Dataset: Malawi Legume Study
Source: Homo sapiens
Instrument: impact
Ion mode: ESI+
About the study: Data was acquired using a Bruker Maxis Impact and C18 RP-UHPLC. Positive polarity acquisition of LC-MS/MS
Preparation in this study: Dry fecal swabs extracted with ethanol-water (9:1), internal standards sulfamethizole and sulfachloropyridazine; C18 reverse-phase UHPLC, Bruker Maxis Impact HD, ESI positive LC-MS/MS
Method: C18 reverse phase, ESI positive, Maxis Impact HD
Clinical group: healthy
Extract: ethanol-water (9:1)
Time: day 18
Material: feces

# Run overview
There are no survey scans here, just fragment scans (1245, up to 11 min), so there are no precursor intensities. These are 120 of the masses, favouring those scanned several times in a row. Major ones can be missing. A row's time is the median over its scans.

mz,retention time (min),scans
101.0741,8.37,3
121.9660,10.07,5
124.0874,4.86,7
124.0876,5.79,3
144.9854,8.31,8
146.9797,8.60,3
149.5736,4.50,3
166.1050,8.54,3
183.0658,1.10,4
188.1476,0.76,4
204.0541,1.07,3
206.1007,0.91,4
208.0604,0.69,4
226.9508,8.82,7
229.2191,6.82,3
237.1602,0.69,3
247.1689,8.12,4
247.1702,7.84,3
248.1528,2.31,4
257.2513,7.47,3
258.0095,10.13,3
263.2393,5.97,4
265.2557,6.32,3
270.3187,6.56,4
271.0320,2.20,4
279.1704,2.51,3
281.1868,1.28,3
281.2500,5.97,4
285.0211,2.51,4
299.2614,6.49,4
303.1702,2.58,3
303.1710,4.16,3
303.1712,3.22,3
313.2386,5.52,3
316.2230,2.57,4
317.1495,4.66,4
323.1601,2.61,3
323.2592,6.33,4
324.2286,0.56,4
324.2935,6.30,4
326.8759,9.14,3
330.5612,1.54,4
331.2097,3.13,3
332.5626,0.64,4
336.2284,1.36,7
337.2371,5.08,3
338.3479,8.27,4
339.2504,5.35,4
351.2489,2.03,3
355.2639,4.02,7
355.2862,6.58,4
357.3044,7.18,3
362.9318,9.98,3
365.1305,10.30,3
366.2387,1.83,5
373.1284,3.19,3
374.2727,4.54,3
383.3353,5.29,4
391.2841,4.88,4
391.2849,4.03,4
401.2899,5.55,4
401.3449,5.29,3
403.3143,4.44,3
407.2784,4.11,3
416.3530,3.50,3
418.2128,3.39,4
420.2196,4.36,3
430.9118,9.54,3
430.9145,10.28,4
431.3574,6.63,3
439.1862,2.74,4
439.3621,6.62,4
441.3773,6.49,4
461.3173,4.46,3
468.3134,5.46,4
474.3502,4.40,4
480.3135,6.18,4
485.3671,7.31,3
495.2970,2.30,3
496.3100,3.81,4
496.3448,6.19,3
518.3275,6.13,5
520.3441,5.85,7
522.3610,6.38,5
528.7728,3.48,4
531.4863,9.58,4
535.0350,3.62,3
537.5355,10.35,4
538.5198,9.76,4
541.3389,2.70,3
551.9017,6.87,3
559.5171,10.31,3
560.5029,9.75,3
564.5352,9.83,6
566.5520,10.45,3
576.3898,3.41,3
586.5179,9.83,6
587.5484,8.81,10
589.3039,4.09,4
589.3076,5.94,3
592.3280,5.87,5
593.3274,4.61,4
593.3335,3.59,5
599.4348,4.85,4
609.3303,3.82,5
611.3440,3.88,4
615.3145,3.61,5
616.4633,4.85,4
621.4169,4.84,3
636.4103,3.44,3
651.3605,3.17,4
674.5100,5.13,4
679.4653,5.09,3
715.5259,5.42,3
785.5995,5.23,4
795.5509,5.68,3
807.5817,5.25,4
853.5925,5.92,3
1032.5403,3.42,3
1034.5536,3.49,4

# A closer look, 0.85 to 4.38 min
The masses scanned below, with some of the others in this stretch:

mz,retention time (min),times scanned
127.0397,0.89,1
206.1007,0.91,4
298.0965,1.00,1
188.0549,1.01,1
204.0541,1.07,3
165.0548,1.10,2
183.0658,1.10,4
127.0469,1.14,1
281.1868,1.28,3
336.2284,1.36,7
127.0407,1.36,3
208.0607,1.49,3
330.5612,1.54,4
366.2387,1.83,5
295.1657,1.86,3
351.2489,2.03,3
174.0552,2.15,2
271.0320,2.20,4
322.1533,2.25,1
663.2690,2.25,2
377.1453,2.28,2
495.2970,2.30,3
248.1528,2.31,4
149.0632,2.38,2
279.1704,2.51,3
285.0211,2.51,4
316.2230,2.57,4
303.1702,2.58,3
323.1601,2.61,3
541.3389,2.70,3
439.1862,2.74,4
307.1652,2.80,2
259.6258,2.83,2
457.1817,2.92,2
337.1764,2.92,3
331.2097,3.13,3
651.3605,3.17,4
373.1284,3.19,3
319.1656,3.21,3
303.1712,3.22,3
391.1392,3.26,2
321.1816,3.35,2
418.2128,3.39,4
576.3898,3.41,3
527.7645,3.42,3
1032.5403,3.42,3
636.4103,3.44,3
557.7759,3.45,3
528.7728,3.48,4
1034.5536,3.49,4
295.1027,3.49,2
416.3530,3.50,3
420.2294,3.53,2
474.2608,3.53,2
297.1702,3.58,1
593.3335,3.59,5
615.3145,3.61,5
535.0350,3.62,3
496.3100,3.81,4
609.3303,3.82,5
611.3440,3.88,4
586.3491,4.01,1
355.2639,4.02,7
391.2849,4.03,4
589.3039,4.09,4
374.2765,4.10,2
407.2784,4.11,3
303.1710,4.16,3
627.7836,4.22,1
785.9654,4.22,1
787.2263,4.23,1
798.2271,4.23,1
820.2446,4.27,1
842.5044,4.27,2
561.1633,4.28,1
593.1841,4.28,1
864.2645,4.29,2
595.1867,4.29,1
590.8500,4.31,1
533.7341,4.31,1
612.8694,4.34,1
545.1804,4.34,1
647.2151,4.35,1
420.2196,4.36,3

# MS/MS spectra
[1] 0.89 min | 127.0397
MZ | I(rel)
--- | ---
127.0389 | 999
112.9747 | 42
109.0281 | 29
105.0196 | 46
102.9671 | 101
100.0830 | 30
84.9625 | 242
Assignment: Best ion formula, uncertain: C6H7O3+.

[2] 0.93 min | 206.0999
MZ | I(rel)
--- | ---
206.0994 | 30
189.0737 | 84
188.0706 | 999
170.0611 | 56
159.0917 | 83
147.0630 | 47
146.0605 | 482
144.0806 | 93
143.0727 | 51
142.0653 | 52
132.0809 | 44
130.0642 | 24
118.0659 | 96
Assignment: By mass alone: 144.0806 C10H10N+, 118.0659 C8H8N+. No formula scored well. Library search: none.

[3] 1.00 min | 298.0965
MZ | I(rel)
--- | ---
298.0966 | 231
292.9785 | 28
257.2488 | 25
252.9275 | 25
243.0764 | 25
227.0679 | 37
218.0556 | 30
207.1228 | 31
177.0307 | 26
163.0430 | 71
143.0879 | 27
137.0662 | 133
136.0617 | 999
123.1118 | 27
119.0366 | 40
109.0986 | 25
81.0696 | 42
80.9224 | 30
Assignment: Tentatively 5'-methylthioadenosine, CSCC1OC(n2cnc3c(N)ncnc32)C(O)C1O (C11H15N5O3S, [M+H]+). Confidence 0.69.
Candidates for C11H15N5O3S [M+H]+, with the chance of each:
  5'-methylthioadenosine, CSCC1OC(n2cnc3c(N)ncnc32)C(O)C1O: 69%
  other: 31%
Peaks:
  m/z 81.0696 C6H9+
  m/z 136.0617 C5H6N5+
  m/z 163.0430 C6H11O3S+
  m/z 298.0966 precursor

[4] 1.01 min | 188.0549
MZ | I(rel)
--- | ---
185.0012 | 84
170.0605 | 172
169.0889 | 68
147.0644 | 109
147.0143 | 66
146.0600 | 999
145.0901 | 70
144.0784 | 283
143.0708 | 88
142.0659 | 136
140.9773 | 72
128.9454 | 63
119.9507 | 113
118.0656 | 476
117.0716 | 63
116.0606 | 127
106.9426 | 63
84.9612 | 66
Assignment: By mass alone: 142.0659 C10H8N+, 118.0656 C8H8N+. No formula scored well. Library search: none.

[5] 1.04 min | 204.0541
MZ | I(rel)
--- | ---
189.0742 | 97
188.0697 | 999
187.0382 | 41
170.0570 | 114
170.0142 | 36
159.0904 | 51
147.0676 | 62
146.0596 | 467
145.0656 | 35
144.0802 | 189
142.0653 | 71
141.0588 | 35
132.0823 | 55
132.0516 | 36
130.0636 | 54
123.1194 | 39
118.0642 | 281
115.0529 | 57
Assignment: Likely calcium adduct ion: CaC6H14NO4+. Confidence 0.66.

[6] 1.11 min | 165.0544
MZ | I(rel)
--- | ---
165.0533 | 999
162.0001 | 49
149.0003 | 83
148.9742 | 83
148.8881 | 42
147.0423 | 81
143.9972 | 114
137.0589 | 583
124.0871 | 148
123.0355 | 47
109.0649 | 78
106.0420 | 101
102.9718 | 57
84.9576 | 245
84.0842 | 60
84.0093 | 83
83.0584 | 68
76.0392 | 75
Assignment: Best ion formula, uncertain: C9H9O3+.

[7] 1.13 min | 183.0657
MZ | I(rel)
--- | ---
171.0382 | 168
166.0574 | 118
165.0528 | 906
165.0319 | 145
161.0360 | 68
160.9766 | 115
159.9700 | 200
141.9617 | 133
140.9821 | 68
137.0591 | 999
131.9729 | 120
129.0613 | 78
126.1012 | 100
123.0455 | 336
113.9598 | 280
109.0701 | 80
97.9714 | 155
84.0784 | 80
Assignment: The ion is C9H11O4+. A better scan would help confirm this.

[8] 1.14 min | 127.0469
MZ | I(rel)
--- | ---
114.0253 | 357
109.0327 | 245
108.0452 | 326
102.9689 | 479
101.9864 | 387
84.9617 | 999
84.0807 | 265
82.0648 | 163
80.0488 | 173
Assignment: No formula scored well. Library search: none.

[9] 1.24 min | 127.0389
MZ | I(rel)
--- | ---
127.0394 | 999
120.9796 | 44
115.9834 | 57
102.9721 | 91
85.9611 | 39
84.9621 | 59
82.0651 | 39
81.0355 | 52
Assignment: Best ion formula, uncertain: C6H7O3+. The call may need more than this one scan.

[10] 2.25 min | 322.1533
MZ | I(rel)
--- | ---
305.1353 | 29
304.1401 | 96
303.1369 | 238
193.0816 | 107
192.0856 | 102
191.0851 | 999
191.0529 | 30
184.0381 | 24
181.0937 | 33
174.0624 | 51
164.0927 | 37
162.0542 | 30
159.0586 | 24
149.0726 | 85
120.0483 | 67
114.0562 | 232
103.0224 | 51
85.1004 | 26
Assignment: Best ion formula, uncertain: C19H20N3O2+. A better scan would help confirm this. Confidence 0.69.
Peaks:
  m/z 114.0562 C5H8NO2+
  m/z 191.0851 C15H11+

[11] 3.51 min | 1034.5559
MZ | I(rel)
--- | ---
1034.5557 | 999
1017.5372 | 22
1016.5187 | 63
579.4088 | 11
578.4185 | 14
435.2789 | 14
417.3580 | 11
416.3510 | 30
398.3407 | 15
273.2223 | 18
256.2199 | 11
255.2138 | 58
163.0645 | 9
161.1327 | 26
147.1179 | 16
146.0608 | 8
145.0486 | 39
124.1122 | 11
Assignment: Tomatine, CC1CCC2(NC1)OC1CC3C4CCC5CC(OC6OC(CO)C(OC7OC(CO)C(O)C(OC8OCC(O)C(O)C8O)C7OC7OC(CO)C(O)C(O)C7O)C(O)C6O)CCC5(C)C4CCC3(C)C1C2C or a close isomer (C50H83NO21, [M+H]+). Confidence 1.00. Likely class: Steroids and steroid derivatives.
Candidates for C50H83NO21 [M+H]+, with the chance of each:
  Tomatine, CC1CCC2(NC1)OC1CC3C4CCC5CC(OC6OC(CO)C(OC7OC(CO)C(O)C(OC8OCC(O)C(O)C8O)C7OC7OC(CO)C(O)C(O)C7O)C(O)C6O)CCC5(C)C4CCC3(C)C1C2C: 48%
  CC1CCC2(NC1)OC1CC3C4CCC5CC(OC6OC(CO)C(OC7OC(CO)C(OC8OCC(O)C(O)C8O)C(O)C7OC7OC(CO)C(O)C(O)C7O)C(O)C6O)CCC5(C)C4CCC3(C)C1C2C: 28%
  CC1CCC2(NC1)OC1CC3C4CCC5CC(OC6OC(CO)C(OC7OC(CO)C(O)C(OC8OCC(O)C(O)C8O)C7O)C(O)C6OC6OC(CO)C(O)C(O)C6O)CCC5(C)C4CCC3(C)C1C2C: 7%
  CC1CCC2(NC1)OC1CC3C4CCC5CC(OC6OC(CO)C(OC7OC(CO)C(O)C(O)C7OC7OC(CO)C(O)C(O)C7O)C(OC7OCC(O)C(O)C7O)C6O)CCC5(C)C4CCC3(C)C1C2C: 5%
  other: 12%
Peaks:
  m/z 124.1122 C8H14N+
  m/z 145.0486 C6H9O4+
  m/z 146.0608 C9H8NO+
  m/z 147.1179 C11H15+
  m/z 161.1327 C12H17+
  m/z 273.2223 C19H29O+
  m/z 398.3407 C27H44NO+
  m/z 416.3510 C27H46NO2+
  m/z 417.3580 C24H49O5+
  m/z 578.4185 C37H56NO4+
  m/z 1034.5557 precursor

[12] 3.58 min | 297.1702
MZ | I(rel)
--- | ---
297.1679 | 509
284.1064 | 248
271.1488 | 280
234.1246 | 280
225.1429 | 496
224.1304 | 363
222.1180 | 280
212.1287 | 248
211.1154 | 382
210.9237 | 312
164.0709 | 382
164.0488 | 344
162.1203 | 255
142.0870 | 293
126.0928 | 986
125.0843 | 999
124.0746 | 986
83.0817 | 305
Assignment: No formula scored well. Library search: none.

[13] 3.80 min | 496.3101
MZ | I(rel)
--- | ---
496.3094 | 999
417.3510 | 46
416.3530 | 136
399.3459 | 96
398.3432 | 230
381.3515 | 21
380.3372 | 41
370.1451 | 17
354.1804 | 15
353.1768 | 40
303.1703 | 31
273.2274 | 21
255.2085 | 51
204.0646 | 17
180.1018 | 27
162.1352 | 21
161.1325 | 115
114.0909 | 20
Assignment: Likely formula C27H45NO5S ([M+H]+, ion C27H46NO5S+). Confidence 0.95. Likely class: Steroids and steroid derivatives.
Candidates for C27H45NO5S [M+H]+, with the chance of each:
  CC1CCC2(NC1)OC1CC3C4CCC5CC(OS(=O)(=O)O)CCC5(C)C4CCC3(C)C1C2C (in silico): 19%
  other: 81%
Peaks:
  m/z 114.0909 C6H12NO+
  m/z 161.1325 C12H17+
  m/z 180.1018 C10H14NO2+
  m/z 204.0646 C11H10NO3+
  m/z 353.1768 C19H29O4S+
  m/z 380.3372 C24H46NS+
  m/z 398.3432 C27H44NO+ (H2O4S lost)
  m/z 416.3530 C27H46NO2+ (SO3 lost)
  m/z 496.3094 precursor

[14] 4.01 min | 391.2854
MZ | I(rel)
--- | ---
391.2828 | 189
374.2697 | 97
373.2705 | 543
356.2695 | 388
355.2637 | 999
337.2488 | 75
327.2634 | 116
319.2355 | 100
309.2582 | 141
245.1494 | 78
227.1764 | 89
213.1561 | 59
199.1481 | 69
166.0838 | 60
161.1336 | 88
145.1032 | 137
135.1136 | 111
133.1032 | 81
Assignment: The ion is C24H39O4+. Confidence 1.00.
Candidates for C24H38O4 [M+H]+, with the chance of each:
  3a,7k-chenodeoxy-cholic-acid, CC(CCC(=O)O)C1CCC2C3C(=O)CC4CC(O)CCC4(C)C3CCC12C: 7%
  3beta-Hydroxy-11-oxo-5beta-cholan-24-oic Acid, CC(CCC(=O)O)C1CCC2C3CCC4CC(O)CCC4(C)C3C(=O)CC12C: 5%
  other: 88%
Peaks:
  m/z 161.1336 C12H17+
  m/z 199.1481 C15H19+
  m/z 309.2582 C23H33+
  m/z 355.2637 C24H35O2+ (2 H2O lost)
  m/z 391.2828 precursor

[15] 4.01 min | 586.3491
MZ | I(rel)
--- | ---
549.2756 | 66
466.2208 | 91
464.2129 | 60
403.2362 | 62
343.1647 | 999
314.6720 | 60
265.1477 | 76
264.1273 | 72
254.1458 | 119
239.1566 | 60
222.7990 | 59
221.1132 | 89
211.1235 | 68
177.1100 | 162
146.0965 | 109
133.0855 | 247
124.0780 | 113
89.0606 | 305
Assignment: By mass alone: 146.0965 C10H12N+, 89.0606 C4H9O2+. No formula scored well. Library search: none.

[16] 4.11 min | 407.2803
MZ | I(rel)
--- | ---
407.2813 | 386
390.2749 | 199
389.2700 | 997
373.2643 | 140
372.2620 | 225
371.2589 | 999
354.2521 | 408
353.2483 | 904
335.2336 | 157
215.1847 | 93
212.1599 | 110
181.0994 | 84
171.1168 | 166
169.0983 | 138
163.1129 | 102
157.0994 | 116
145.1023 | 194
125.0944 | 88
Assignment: Likely formula C24H38O5 ([M+H]+, ion C24H39O5+). Confidence 0.99. Likely class: Steroids and steroid derivatives.
Candidates for C24H38O5 [M+H]+, with the chance of each:
  3-alpha-7-beta-12-keto, CC(CCC(=O)O)C1CCC2C3C(O)CC4CC(O)CCC4(C)C3CC(=O)C12C: 15%
  3alpha,12beta-Dihydroxy-11-oxo-5beta-cholan-24-oic Acid, CC(CCC(=O)O)C1CCC2C3CCC4CC(O)CCC4(C)C3C(=O)C(O)C12C: 7%
  CC(CCC(=O)O)C1CCC2C3C(O)CC4CC(O)CCC4(C)C3C(=O)CC12C: 7%
  CC(CCC(=O)O)C1CCC2C3C(=O)C(O)C4CC(O)CCC4(C)C3CCC12C: 5%
  CC1CC(=O)C(C)(CCC(=O)O)C2CCC3(C)C(C(C)CCC(=O)O)CCC3C12: 4%
  other: 62%
Peaks:
  m/z 145.1023 C11H13+
  m/z 163.1129 C11H15O+
  m/z 171.1168 C13H15+
  m/z 353.2483 C24H33O2+ (3 H2O lost)
  m/z 371.2589 C24H35O3+ (2 H2O lost)
  m/z 389.2700 C24H37O4+ (H2O lost)
  m/z 407.2813 precursor

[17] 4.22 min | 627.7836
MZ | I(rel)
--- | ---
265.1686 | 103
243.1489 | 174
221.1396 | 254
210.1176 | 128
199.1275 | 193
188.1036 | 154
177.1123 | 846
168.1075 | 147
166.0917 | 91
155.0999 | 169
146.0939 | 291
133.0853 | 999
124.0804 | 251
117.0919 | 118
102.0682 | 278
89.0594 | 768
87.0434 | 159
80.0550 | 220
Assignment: By mass alone: 117.0919 C6H13O2+, 89.0594 C4H9O2+, 87.0434 C4H7O2+. No formula scored well. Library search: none.

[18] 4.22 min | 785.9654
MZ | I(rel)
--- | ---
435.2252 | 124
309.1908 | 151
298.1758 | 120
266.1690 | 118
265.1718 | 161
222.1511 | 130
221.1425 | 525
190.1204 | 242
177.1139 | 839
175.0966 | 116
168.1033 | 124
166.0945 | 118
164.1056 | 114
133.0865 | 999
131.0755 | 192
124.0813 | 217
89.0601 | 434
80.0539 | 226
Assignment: By mass alone: 168.1033 C9H14NO2+, 89.0601 C4H9O2+. No formula scored well. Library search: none.

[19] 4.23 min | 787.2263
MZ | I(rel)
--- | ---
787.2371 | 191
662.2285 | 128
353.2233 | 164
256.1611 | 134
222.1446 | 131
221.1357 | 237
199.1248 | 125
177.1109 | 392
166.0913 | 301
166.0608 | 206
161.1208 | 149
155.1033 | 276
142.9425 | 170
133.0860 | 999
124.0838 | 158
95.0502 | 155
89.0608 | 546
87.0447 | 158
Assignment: By mass alone: 95.0502 C6H7O+, 89.0608 C4H9O2+, 87.0447 C4H7O2+. No formula scored well. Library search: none.

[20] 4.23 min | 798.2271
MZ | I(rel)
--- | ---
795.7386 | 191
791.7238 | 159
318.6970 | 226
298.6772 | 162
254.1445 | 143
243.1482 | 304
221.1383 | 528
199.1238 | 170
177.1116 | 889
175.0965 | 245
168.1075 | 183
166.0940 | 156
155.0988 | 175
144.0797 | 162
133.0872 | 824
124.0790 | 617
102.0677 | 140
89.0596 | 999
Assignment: By mass alone: 89.0596 C4H9O2+. No formula scored well. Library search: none.

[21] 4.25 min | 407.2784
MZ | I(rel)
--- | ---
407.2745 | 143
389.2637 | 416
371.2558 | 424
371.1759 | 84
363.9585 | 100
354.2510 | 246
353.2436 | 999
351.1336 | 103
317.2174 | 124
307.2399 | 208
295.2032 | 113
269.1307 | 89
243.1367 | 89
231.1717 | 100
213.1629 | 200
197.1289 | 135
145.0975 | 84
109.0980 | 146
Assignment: The ion is C24H39O5+.

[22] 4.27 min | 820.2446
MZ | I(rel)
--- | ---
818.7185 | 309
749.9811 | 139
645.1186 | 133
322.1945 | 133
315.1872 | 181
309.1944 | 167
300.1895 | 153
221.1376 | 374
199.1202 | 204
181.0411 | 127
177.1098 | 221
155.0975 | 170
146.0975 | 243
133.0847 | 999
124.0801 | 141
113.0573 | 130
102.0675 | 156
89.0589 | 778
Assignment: By mass alone: 146.0975 C10H12N+, 89.0589 C4H9O2+. No formula scored well. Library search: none.

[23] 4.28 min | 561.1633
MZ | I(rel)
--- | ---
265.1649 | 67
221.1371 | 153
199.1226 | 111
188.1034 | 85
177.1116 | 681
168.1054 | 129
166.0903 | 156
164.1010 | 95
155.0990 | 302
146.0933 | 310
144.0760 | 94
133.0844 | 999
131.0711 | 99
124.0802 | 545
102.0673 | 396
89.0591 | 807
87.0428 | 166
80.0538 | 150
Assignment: By mass alone: 144.0760 C5H10N3O2+, 89.0591 C4H9O2+. No formula scored well. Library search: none.

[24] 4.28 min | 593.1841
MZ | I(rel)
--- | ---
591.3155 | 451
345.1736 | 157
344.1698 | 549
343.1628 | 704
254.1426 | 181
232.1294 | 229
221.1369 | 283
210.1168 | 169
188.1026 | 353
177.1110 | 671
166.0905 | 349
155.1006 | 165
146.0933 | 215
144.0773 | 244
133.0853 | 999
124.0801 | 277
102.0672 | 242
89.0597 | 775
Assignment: By mass alone: 89.0597 C4H9O2+. No formula scored well. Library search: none.

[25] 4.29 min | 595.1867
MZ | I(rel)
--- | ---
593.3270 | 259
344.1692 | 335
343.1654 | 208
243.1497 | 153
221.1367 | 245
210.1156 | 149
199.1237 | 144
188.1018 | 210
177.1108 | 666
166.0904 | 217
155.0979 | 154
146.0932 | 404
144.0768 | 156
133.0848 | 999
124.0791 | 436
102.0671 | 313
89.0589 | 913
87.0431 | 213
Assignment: By mass alone: 89.0589 C4H9O2+, 87.0431 C4H7O2+. No formula scored well. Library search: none.

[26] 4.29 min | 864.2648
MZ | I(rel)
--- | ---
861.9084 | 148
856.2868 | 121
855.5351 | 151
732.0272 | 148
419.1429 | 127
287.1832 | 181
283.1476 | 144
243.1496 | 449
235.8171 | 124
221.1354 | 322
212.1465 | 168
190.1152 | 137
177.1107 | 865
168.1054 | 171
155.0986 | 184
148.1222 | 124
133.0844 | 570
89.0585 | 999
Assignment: By mass alone: 89.0585 C4H9O2+. No formula scored well. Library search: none.

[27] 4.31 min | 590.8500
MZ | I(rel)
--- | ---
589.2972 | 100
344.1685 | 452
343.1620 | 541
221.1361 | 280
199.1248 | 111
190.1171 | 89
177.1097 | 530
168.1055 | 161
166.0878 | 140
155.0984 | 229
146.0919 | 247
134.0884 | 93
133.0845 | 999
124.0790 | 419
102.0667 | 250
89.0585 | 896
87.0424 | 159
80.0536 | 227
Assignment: By mass alone: 146.0919 C5H12N3O2+, 89.0585 C4H9O2+. No formula scored well. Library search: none.

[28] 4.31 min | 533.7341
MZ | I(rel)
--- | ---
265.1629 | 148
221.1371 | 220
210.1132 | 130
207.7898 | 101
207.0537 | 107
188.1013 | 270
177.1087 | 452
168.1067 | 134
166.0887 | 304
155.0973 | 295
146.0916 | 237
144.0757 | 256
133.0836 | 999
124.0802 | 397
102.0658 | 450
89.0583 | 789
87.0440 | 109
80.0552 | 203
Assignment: By mass alone: 146.0916 C5H12N3O2+, 144.0757 C5H10N3O2+, 87.0440 C4H7O2+. No formula scored well. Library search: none.

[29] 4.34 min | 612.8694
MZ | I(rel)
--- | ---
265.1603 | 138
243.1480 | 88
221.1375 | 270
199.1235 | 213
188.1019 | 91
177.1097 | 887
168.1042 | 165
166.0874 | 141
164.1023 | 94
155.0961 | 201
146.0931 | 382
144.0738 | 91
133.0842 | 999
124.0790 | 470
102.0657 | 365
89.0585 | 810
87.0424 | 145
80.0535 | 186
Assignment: By mass alone: 89.0585 C4H9O2+. No formula scored well. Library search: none.

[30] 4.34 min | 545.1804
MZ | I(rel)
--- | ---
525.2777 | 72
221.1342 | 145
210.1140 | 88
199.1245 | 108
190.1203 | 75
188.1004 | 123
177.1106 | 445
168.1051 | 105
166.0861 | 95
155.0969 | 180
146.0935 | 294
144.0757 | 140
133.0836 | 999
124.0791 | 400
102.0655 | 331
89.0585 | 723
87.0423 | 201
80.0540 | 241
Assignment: By mass alone: 144.0757 C5H10N3O2+, 102.0655 C3H8N3O+, 89.0585 C4H9O2+. No formula scored well. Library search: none.

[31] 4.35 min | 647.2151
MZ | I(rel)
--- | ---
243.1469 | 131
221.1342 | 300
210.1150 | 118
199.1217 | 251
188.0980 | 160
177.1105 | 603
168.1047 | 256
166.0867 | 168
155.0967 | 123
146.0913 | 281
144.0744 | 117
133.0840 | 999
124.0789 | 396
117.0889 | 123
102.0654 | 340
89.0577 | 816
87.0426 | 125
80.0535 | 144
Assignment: By mass alone: 146.0913 C5H12N3O2+, 102.0654 C3H8N3O+. No formula scored well. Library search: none.

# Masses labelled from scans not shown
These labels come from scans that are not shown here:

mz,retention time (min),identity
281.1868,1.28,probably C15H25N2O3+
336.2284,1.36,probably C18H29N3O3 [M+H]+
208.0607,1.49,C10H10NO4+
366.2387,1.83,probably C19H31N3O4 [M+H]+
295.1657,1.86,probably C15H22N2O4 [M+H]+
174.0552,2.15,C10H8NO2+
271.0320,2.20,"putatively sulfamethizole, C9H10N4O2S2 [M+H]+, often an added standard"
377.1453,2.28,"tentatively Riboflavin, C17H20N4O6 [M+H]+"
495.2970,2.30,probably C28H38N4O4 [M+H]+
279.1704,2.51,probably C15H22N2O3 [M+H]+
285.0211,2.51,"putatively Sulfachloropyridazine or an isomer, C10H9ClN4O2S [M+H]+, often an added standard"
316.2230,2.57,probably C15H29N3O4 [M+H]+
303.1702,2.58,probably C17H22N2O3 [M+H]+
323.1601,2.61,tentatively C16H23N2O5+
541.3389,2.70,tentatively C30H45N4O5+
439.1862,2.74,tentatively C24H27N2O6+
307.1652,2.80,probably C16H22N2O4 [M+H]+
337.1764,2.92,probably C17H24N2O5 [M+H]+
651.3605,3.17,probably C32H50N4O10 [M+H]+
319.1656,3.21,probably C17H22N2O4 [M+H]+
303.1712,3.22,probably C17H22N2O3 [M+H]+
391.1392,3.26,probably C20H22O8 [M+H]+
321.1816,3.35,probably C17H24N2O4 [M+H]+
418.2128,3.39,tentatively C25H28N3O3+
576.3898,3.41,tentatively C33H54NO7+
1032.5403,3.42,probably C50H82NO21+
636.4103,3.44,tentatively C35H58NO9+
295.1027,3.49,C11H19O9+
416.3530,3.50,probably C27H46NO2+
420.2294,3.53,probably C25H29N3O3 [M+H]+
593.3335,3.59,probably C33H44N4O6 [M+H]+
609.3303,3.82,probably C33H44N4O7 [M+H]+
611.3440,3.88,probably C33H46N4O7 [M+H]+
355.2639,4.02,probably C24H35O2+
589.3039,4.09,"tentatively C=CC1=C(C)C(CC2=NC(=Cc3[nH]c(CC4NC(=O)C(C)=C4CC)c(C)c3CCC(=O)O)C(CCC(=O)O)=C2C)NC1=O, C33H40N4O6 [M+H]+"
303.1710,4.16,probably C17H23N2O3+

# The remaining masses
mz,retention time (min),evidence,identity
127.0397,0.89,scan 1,tentatively C6H7O3+
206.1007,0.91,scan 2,no label
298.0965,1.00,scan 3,"tentatively 5'-methylthioadenosine, C11H15N5O3S [M+H]+"
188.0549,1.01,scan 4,no label
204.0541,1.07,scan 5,probably a calcium adduct ion
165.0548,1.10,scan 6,tentatively C9H9O3+
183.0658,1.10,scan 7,probably C9H11O4+
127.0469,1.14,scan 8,no label
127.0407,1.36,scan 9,tentatively C6H7O3+
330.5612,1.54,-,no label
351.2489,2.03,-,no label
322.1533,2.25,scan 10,tentatively C19H20N3O2+
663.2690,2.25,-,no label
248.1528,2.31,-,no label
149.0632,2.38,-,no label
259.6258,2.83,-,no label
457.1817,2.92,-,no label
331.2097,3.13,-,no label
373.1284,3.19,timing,probably [M+H-H2O]+ of the molecule that gives 391.1392 (C20H22O8)
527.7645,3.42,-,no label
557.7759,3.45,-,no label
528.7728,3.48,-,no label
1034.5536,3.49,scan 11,"Tomatine or an isomer, C50H83NO21 [M+H]+"
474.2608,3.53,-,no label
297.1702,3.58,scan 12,no label
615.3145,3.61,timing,probably [M+Na]+ of the molecule that gives 593.3335 (C33H44N4O6)
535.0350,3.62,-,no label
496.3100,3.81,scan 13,probably C27H45NO5S [M+H]+
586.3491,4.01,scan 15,no label
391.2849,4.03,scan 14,C24H39O4+
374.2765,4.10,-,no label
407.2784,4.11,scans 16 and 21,probably C24H38O5 [M+H]+
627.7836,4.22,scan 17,no label
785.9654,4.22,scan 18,no label
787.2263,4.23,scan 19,no label
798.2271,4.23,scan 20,no label
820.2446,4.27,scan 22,no label
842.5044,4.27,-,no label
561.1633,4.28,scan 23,no label
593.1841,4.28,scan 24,no label
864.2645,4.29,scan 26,no label
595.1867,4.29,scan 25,no label
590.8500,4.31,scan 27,no label
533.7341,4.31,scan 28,no label
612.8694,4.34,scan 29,no label
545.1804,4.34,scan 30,no label
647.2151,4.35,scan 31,no label
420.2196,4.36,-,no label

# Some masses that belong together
- At 3.26 min, 2 masses probably come from one molecule, C20H22O8: 391.1392 [M+H]+ and 373.1284 [M+H-H2O]+.
- At 3.59 min, 2 masses probably come from one molecule, C33H44N4O6: 593.3335 [M+H]+ and 615.3145 [M+Na]+.